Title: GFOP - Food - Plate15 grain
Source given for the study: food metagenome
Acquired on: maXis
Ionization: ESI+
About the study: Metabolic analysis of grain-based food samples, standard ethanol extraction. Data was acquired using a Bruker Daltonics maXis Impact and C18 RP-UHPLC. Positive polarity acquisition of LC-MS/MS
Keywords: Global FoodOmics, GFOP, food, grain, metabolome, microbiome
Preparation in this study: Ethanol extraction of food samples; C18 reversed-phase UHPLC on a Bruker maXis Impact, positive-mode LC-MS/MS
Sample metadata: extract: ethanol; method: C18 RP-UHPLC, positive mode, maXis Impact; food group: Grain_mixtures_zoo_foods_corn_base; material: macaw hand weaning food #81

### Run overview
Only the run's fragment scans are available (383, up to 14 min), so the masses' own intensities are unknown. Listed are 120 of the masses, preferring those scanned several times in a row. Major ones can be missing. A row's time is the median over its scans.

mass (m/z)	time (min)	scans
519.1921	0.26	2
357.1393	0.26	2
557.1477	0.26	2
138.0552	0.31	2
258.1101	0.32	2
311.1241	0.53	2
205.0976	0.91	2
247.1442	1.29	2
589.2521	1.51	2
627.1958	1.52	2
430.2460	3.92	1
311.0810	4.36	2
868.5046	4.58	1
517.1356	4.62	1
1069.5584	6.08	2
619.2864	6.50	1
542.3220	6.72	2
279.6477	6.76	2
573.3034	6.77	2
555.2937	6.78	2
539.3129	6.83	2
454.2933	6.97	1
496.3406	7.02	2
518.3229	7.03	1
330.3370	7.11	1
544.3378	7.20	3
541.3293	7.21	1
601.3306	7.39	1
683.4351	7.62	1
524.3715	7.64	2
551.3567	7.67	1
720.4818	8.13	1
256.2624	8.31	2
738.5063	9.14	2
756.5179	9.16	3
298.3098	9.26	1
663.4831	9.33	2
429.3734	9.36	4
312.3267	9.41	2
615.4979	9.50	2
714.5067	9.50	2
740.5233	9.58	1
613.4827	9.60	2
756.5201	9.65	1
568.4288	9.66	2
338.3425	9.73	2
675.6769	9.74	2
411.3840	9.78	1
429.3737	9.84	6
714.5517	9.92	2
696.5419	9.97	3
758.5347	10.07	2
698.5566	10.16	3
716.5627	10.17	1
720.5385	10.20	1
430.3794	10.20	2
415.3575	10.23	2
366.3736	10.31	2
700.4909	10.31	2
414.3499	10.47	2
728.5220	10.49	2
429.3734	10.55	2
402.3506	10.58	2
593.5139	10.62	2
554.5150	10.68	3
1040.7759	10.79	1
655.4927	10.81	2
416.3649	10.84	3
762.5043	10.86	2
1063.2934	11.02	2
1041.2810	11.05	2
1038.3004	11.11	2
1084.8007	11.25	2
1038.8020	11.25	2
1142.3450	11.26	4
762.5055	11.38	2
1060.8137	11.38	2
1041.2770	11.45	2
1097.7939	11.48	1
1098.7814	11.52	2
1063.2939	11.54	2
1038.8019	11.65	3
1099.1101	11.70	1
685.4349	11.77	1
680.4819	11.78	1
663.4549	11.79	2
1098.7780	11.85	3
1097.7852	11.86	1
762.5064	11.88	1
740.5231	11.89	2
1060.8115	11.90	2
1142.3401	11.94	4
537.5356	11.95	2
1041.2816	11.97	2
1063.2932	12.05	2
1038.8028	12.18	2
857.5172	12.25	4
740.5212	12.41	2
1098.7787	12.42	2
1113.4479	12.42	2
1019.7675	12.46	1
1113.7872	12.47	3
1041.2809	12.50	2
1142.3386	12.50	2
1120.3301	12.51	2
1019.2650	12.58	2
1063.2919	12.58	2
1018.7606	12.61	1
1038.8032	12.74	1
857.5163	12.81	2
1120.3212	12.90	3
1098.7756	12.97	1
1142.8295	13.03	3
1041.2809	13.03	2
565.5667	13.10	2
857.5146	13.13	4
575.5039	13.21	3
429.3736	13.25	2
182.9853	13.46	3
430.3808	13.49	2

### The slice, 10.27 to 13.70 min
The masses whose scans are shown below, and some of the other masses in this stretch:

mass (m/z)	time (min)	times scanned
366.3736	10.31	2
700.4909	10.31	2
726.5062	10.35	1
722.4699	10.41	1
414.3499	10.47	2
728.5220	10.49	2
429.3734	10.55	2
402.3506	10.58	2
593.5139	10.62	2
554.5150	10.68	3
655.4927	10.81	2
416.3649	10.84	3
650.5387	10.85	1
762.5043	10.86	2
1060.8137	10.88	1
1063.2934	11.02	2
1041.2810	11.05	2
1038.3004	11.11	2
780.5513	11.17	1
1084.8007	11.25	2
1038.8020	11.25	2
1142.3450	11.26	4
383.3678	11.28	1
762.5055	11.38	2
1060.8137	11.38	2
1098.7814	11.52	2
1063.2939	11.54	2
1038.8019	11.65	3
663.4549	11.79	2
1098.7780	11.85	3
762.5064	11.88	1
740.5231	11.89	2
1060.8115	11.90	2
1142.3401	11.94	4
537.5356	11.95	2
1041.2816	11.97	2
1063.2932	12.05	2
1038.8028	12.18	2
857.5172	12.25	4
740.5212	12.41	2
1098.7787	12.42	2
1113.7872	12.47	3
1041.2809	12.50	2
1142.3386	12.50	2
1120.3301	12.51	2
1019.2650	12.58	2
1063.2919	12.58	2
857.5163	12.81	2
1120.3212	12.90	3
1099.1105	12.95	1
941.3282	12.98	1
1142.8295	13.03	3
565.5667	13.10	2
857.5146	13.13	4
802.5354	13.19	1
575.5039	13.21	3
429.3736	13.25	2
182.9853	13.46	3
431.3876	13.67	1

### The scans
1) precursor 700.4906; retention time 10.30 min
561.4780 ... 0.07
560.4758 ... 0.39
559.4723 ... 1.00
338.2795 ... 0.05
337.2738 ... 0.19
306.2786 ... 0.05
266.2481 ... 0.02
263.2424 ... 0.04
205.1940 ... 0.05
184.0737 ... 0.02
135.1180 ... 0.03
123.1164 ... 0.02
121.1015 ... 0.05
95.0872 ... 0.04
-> Lipid: PE 33:3 (C38H70NO8P, [M+H]+). Sum composition; the individual chains are not resolved.
Assigned peaks: 121.1015 C9H13+; 306.2786 C20H36NO+; 337.2738 C21H37O3+; 559.4723 C36H63O4+ (loss of C2H8NO4P)

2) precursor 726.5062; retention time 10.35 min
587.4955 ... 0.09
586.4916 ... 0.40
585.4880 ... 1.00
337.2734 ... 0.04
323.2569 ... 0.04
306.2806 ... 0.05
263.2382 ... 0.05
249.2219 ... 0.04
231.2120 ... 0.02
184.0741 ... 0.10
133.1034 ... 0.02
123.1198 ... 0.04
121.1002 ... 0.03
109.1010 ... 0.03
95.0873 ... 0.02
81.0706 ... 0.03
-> Ion formula C40H73NO8P+; adduct and structure open. (p = 0.99). Class: Glycerophospholipids.
Assigned peaks: 184.0741 C5H15NO4P+; 263.2382 C18H31O+; 306.2806 C20H36NO+; 585.4880 C38H65O4+ (loss of C2H8NO4P)

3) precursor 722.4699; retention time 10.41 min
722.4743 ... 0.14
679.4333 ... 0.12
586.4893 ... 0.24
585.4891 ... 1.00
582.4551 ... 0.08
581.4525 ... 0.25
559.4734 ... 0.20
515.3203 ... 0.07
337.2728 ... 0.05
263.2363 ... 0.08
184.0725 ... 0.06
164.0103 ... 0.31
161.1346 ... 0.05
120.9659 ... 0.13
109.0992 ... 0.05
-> Ion formula probably C38H70NNaO8P+. (p = 0.77).
Assigned peaks: 337.2728 C19H38NaO3+; 585.4891 C36H66NaO4+ (loss of C2H4NO4P); 679.4333 C36H65NaO8P+ (loss of C2H5N); 722.4743 C38H70NNaO8P+ (precursor)

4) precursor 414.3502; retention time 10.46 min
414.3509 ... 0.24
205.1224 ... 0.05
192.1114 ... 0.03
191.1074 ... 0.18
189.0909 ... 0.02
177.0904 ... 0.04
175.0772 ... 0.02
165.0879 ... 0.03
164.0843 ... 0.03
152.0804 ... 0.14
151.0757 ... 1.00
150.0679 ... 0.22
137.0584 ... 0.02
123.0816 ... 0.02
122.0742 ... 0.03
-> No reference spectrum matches. Tentative formulas, best first: C24H49NO2P+ 0.15.

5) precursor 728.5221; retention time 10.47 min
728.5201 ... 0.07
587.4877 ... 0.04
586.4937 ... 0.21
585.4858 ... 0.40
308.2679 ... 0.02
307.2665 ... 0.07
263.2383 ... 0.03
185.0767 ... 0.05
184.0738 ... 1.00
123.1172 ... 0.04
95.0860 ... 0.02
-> Fragments are those of a phosphatidylcholine. Mass fits PC 32:3, C40H74NO8P, as [M+H]+. Sum composition; the individual chains are not resolved.
Assigned peaks: 184.0738 C5H15NO4P+; 728.5201 C40H75NO8P+ (precursor)

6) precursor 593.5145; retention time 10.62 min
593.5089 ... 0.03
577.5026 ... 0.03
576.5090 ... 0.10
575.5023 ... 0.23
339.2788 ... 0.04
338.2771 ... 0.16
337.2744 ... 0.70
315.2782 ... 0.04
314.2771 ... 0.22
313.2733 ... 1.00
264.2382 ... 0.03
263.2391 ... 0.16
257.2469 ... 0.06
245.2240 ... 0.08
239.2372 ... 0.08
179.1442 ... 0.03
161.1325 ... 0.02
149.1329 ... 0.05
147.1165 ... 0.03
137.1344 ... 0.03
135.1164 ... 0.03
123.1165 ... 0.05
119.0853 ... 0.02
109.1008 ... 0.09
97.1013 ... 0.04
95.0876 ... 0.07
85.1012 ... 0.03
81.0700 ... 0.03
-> Ion formula probably C37H69O5+.
Assigned peaks: 109.1008 C8H13+; 123.1165 C9H15+; 149.1329 C11H17+; 239.2372 C16H31O+; 257.2469 C16H33O2+; 263.2391 C18H31O+; 313.2733 C19H37O3+; 337.2744 C21H37O3+; 575.5023 C37H67O4+ (loss of H2O); 593.5089 C37H69O5+ (precursor)

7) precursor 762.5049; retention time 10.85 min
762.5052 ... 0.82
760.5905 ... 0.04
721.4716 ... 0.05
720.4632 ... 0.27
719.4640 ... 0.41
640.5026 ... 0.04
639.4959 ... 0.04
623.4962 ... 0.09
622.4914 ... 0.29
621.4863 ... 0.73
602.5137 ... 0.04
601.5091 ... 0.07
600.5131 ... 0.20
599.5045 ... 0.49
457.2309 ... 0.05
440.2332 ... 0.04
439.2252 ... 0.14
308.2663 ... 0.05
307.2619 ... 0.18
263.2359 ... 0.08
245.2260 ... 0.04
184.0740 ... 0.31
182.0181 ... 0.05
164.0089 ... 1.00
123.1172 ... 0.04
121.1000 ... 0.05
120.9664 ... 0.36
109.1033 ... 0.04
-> Ion formula C41H74NNaO8P+; adduct and structure open. (p = 0.95). Class: Glycerophospholipids.
Assigned peaks: 164.0089 C2H8NNaO4P+; 263.2359 C16H32NaO+; 307.2619 C18H36NaO2+; 621.4863 C39H66NaO4+ (loss of C2H8NO4P); 719.4640 C39H69NaO8P+ (loss of C2H5N); 720.4632 C38H68NNaO8P+ (loss of C3H6); 762.5052 C41H74NNaO8P+ (precursor)

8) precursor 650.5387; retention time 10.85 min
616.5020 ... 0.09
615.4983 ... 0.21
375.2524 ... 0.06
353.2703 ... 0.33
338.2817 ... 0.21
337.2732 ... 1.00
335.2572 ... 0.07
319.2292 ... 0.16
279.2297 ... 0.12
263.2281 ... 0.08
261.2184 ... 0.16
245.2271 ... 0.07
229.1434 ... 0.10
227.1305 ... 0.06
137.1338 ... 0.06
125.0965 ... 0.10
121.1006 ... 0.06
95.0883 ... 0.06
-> C39H72NO6+; most likely C39H68O6 as [M+NH4]+. No structure assigned. (p = 0.84). Class: Glycerolipids.
Assigned peaks: 121.1006 C9H13+; 125.0965 C8H13O+; 137.1338 C10H17+; 229.1434 C12H21O4+; 245.2271 C18H29+; 319.2292 C20H31O3+; 337.2732 C21H37O3+; 353.2703 C21H37O4+; 615.4983 C39H67O5+ (loss of H2O + NH3)

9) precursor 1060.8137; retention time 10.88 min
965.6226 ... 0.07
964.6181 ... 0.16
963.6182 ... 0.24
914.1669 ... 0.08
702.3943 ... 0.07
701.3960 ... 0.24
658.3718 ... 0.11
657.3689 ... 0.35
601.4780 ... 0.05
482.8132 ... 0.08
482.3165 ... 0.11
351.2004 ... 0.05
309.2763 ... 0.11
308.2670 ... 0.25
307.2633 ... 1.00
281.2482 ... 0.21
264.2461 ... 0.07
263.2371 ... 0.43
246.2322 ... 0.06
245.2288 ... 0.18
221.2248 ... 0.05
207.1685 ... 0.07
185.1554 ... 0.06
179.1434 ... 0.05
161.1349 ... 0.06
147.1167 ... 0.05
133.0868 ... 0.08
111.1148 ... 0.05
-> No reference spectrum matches. No confident formula. By mass alone: 147.1167 C11H15+, 133.0868 C6H13O3+.

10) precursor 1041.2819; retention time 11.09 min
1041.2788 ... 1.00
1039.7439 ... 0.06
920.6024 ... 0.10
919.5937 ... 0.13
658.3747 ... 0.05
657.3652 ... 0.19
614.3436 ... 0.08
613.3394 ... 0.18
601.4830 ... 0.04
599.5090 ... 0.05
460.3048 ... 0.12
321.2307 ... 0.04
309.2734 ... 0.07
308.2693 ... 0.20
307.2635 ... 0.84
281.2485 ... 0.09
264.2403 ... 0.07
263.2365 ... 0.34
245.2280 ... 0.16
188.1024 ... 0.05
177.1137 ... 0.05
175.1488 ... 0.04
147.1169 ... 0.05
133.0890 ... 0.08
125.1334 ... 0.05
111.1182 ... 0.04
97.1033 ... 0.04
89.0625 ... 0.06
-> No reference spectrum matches. No confident formula. By mass alone: 147.1169 C11H15+, 125.1334 C9H17+.

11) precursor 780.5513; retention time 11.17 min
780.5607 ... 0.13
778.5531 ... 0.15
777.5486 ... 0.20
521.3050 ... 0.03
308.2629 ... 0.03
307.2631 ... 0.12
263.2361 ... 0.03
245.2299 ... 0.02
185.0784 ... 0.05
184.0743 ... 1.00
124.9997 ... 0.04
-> Fragments are those of a phosphatidylcholine. Mass fits PC 36:5, C44H78NO8P, as [M+H]+.
Assigned peaks: 184.0743 C5H15NO4P+; 307.2631 C20H35O2+; 780.5607 C44H79NO8P+ (precursor)

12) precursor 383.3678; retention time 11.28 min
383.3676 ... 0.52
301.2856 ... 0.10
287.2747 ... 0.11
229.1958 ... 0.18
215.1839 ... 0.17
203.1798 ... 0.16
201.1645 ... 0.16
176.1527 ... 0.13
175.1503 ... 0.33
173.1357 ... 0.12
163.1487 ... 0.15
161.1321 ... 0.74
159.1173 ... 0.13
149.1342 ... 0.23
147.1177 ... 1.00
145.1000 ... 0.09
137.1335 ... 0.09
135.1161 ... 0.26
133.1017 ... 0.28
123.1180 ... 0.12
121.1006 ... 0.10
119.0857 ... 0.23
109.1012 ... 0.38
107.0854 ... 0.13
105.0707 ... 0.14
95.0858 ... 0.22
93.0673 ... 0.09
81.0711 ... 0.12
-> Ion formula C28H47+; adduct and structure open. (p = 1.00). Class: Steroids and steroid derivatives.
Assigned peaks: 95.0858 C7H11+; 105.0707 C8H9+; 107.0854 C8H11+; 109.1012 C8H13+; 119.0857 C9H11+; 121.1006 C9H13+; 123.1180 C9H15+; 133.1017 C10H13+; 137.1335 C10H17+; 147.1177 C11H15+; 159.1173 C12H15+; 161.1321 C12H17+; 163.1487 C12H19+; 201.1645 C15H21+ (loss of C13H26); 203.1798 C15H23+ (loss of C13H24); 229.1958 C17H25+ (loss of C11H22); 287.2747 C21H35+ (loss of C7H12); 383.3676 C28H47+ (precursor)

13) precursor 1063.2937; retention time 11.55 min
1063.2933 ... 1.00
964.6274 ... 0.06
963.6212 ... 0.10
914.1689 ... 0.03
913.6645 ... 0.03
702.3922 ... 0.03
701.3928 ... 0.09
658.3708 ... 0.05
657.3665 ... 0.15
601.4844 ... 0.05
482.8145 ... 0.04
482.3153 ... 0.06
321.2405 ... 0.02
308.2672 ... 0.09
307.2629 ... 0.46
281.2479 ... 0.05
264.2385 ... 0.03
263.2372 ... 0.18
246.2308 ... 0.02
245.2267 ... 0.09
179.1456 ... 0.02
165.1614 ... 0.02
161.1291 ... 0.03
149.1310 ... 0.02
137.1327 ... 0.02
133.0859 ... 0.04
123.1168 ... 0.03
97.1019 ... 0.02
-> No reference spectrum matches. No confident formula. By mass alone: 161.1291 C7H17N2O2+, 123.1168 C9H15+, 97.1019 C7H13+.

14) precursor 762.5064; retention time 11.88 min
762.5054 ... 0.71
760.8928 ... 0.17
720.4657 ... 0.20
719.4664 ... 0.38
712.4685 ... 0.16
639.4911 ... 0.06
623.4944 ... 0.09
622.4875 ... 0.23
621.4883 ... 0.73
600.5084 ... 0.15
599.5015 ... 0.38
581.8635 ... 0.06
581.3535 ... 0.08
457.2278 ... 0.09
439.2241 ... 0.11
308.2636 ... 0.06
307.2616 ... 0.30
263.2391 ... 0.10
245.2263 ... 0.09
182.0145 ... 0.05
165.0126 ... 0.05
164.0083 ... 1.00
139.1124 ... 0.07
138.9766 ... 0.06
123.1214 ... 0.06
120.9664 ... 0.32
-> C41H74NNaO8P+; most likely C41H74NO8P as [M+Na]+. No structure assigned. (p = 0.92). Class: Glycerophospholipids.
Assigned peaks: 139.1124 C9H15O+; 164.0083 C2H8NNaO4P+; 245.2263 C18H29+; 263.2391 C18H31O+; 307.2616 C18H36NaO2+; 599.5015 C37H68NaO4+ (loss of C4H6NO4P); 639.4911 C39H69NaO3P+ (loss of C2H5NO5); 719.4664 C39H69NaO8P+ (loss of C2H5N); 762.5054 C41H74NNaO8P+ (precursor)

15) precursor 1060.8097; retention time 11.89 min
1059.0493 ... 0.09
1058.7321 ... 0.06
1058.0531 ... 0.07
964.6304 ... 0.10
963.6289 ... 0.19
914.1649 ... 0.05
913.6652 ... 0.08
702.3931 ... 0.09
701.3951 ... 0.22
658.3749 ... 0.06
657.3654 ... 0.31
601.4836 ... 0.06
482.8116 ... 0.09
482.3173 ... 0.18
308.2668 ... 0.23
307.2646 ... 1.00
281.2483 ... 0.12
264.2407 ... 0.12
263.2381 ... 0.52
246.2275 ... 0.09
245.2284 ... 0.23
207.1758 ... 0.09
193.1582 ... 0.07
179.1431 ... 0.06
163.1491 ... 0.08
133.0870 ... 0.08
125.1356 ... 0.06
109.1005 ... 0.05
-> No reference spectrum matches. No confident formula. By mass alone: 163.1491 C12H19+, 133.0870 C6H13O3+.

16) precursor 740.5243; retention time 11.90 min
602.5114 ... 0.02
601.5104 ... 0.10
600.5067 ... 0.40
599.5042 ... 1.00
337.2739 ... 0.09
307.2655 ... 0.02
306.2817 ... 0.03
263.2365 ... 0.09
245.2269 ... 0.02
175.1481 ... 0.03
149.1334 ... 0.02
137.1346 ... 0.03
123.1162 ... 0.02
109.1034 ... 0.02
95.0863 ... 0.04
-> Appears at about the same time as scan 14, and the two masses fit one molecule, C41H74NO8P, as [M+Na]+ there and [M+H]+ here. Level 3: PE 36:4 | C41H74NO8P | [M+H]+. Only the total of carbons and double bonds is known.
Assigned peaks: 263.2365 C18H31O+; 337.2739 C21H37O3+; 599.5042 C39H67O4+ (loss of C2H8NO4P)

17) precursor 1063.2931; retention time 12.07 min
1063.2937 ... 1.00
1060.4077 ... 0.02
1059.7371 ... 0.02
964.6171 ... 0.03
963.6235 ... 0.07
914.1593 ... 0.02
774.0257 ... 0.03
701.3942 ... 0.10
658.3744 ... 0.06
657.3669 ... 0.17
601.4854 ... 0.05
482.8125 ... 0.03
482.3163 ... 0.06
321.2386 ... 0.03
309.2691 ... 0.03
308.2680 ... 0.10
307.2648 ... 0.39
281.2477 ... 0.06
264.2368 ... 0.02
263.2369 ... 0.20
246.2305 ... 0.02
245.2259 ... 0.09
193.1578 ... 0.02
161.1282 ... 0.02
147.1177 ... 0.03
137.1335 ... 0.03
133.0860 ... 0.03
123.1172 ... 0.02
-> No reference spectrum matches. No confident formula. By mass alone: 147.1177 C11H15+, 137.1335 C10H17+, 123.1172 C9H15+.

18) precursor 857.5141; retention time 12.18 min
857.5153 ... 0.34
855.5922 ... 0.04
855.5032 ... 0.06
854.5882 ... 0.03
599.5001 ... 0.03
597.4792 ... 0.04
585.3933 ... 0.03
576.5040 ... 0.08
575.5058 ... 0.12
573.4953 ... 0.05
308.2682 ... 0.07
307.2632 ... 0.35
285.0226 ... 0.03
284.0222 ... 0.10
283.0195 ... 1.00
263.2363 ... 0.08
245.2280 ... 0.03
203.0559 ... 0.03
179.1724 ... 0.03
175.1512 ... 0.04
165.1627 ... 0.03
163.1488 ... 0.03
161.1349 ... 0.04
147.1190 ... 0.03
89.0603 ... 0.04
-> C43H79NaO13P+; most likely C43H79O13P as [M+Na]+. No structure assigned. (p = 0.92). Class: Glycerophospholipids.
Assigned peaks: 89.0603 C4H9O2+; 283.0195 C6H13NaO9P+; 857.5153 C43H79NaO13P+ (precursor)

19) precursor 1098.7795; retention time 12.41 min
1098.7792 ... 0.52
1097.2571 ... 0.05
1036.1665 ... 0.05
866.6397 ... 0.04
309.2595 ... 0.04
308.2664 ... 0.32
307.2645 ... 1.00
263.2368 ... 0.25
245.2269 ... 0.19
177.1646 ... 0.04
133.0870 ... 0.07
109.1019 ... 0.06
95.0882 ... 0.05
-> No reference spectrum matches. No confident formula. By mass alone: 133.0870 C6H13O3+, 109.1019 C8H13+.

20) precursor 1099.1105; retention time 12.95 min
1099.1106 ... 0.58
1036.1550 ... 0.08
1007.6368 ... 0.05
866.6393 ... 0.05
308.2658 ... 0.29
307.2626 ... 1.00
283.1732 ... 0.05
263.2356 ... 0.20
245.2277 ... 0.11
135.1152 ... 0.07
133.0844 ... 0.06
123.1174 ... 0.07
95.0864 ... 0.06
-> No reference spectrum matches. No confident formula. By mass alone: 123.1174 C9H15+, 95.0864 C7H11+.

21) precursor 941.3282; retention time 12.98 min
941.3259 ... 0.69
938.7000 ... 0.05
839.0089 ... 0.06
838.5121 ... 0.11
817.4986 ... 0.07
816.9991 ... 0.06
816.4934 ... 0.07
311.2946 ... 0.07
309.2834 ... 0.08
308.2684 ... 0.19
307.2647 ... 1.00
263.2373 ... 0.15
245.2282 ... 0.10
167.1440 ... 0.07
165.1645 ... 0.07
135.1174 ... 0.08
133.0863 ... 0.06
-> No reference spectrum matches. No confident formula. By mass alone: 167.1440 C11H19O+, 165.1645 C12H21+, 135.1174 C10H15+.

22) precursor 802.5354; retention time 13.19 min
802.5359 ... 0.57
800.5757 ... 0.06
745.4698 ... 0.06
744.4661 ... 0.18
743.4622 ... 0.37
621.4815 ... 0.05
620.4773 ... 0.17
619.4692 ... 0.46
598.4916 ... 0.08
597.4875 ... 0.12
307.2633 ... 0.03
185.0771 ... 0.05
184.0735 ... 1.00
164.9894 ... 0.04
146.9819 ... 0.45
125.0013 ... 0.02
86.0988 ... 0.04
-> Ion formula C44H78NNaO8P+; adduct and structure open. (p = 0.94). Class: Glycerophospholipids.
Assigned peaks: 146.9819 C2H5NaO4P+; 620.4773 C35H68NNaO4P+ (loss of C9H10O4); 743.4622 C41H69NaO8P+ (loss of C3H9N); 802.5359 C44H78NNaO8P+ (precursor)

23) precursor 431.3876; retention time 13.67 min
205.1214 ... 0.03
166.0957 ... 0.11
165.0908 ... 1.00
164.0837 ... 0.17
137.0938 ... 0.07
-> alpha-Tocopherol, Cc1c(C)c2c(c(C)c1O)CCC(C)(CCCC(C)CCCC(C)CCCC(C)C)O2 or a close isomer (C29H50O2, [M+H]+). (p = 0.94). Class: Prenol lipids.
Assigned peaks: 164.0837 C10H12O2+•; 165.0908 C10H13O2+
Structure candidates for C29H50O2 [M+H]+, most likely first: alpha-Tocopherol, Cc1c(C)c2c(c(C)c1O)CCC(C)(CCCC(C)CCCC(C)CCCC(C)C)O2 0.10; none of these 0.90

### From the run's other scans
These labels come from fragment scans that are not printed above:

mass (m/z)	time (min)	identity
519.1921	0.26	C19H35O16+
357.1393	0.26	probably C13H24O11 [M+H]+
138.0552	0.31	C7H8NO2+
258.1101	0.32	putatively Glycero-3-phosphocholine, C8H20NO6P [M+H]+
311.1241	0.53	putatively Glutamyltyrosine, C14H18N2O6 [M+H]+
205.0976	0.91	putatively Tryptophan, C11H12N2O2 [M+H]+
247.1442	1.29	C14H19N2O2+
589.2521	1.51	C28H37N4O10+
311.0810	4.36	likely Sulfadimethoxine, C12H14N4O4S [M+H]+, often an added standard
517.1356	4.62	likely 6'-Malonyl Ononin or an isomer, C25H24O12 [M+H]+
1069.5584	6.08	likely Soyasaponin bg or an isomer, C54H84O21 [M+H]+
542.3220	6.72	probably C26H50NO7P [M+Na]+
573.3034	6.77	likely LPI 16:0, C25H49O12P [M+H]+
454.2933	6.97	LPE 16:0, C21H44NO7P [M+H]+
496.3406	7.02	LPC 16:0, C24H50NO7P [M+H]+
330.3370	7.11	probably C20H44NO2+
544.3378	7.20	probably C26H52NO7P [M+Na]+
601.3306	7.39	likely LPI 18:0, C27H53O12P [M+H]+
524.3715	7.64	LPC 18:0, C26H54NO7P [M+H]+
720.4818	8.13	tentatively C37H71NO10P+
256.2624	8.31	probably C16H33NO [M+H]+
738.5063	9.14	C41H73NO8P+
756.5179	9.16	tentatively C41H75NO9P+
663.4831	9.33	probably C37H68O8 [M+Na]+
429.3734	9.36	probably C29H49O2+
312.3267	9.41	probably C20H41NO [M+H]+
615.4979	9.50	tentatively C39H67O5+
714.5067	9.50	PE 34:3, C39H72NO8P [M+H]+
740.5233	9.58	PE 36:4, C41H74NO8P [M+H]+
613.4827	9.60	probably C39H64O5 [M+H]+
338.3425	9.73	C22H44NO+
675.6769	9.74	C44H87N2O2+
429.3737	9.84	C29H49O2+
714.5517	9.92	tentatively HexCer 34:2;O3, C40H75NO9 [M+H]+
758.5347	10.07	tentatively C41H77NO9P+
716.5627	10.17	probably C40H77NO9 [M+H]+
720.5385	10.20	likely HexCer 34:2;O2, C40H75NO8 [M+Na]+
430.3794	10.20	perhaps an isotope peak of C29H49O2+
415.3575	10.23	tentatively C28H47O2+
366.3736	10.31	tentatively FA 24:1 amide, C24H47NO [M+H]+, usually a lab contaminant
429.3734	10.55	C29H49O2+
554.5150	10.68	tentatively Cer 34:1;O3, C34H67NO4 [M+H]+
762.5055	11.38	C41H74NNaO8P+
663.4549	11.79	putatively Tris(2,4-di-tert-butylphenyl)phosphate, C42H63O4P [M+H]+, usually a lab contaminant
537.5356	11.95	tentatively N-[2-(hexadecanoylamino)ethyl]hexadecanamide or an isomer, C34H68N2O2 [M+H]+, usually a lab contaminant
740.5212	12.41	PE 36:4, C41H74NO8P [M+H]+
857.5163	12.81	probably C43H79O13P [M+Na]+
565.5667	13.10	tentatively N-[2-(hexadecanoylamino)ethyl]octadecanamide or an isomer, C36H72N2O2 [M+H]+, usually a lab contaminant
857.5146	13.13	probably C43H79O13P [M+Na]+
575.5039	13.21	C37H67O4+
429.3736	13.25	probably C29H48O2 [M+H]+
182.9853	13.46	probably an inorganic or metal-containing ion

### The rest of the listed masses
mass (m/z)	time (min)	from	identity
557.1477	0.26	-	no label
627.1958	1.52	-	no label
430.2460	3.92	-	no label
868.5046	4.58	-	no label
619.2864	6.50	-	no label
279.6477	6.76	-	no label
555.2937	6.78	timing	probably [M+H-H2O]+ of the molecule that gives 573.3034 (likely LPI 16:0)
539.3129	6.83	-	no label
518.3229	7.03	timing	probably [M+Na]+ of the molecule that gives 496.3406 (LPC 16:0)
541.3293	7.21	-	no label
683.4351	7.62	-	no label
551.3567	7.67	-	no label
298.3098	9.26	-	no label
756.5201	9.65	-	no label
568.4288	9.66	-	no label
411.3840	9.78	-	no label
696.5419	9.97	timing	probably [M+H-H2O]+ of the molecule that gives 714.5517 (tentatively HexCer 34:2;O3)
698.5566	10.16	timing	probably [M+H]+ of the molecule that gives 720.5385 (likely HexCer 34:2;O2)
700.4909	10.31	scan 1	PE 33:3, C38H70NO8P [M+H]+
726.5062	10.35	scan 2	C40H73NO8P+
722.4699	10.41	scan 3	tentatively C38H70NNaO8P+
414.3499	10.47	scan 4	no label
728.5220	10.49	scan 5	PC 32:3, C40H74NO8P [M+H]+
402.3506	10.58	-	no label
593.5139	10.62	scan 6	tentatively C37H69O5+
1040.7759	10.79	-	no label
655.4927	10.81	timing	probably [M+Na]+ of the molecule that gives 650.5387 (C39H68O6)
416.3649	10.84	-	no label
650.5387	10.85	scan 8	probably C39H68O6 [M+NH4]+
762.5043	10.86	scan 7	C41H74NNaO8P+
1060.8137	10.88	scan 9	no label
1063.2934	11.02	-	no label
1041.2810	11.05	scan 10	no label
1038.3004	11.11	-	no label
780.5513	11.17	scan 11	PC 36:5, C44H78NO8P [M+H]+
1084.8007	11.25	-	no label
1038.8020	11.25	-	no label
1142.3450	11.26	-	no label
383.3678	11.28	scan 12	C28H47+
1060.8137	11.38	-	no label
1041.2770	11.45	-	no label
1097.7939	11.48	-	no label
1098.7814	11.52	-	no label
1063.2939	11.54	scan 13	no label
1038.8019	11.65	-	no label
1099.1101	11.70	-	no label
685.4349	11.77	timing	probably [M+Na]+ of the molecule that gives 663.4549 (putatively Tris(2,4-di-tert-butylphenyl)phosphate), usually a lab contaminant
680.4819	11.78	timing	probably [M+NH4]+ of the molecule that gives 663.4549 (putatively Tris(2,4-di-tert-butylphenyl)phosphate), usually a lab contaminant
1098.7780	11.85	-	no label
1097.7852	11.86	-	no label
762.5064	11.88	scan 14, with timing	probably [M+Na]+ of the molecule that gives 740.5231 (PE 36:4)
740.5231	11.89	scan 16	PE 36:4, C41H74NO8P [M+H]+
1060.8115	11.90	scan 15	no label
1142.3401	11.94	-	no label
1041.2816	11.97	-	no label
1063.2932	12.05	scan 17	no label
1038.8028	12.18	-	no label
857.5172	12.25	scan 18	probably C43H79O13P [M+Na]+
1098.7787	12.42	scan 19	no label
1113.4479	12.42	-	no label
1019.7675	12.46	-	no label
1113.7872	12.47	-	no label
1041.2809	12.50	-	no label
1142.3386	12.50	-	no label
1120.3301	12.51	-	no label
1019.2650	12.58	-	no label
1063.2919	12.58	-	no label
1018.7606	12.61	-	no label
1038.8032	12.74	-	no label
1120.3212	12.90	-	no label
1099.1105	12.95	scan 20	no label
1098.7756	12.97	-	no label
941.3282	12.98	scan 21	no label
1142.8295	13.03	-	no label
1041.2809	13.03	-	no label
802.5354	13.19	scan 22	C44H78NNaO8P+
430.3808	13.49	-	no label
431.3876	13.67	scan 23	alpha-Tocopherol or an isomer, C29H50O2 [M+H]+

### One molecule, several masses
- At 6.77 min, 2 masses probably come from one molecule, likely LPI 16:0 (C25H49O12P): 573.3034 [M+H]+ and 555.2937 [M+H-H2O]+.
- At 7.02 min, 2 masses probably come from one molecule, LPC 16:0 (C24H50NO7P): 496.3406 [M+H]+ and 518.3229 [M+Na]+.
- At 9.92 min, 2 masses probably come from one molecule, tentatively HexCer 34:2;O3 (C40H75NO9): 714.5517 [M+H]+ and 696.5419 [M+H-H2O]+.
- At 10.20 min, 2 masses probably come from one molecule, likely HexCer 34:2;O2 (C40H75NO8): 720.5385 [M+Na]+ and 698.5566 [M+H]+.
- At 10.85 min, 2 masses probably come from one molecule, C39H68O6: 650.5387 [M+NH4]+ and 655.4927 [M+Na]+.
- At 11.79 min, 3 masses probably come from one molecule, putatively Tris(2,4-di-tert-butylphenyl)phosphate (C42H63O4P), usually a lab contaminant: 663.4549 [M+H]+, 685.4349 [M+Na]+ and 680.4819 [M+NH4]+.
- At 11.89 min, 2 masses probably come from one molecule, PE 36:4 (C41H74NO8P): 740.5231 [M+H]+ and 762.5064 [M+Na]+.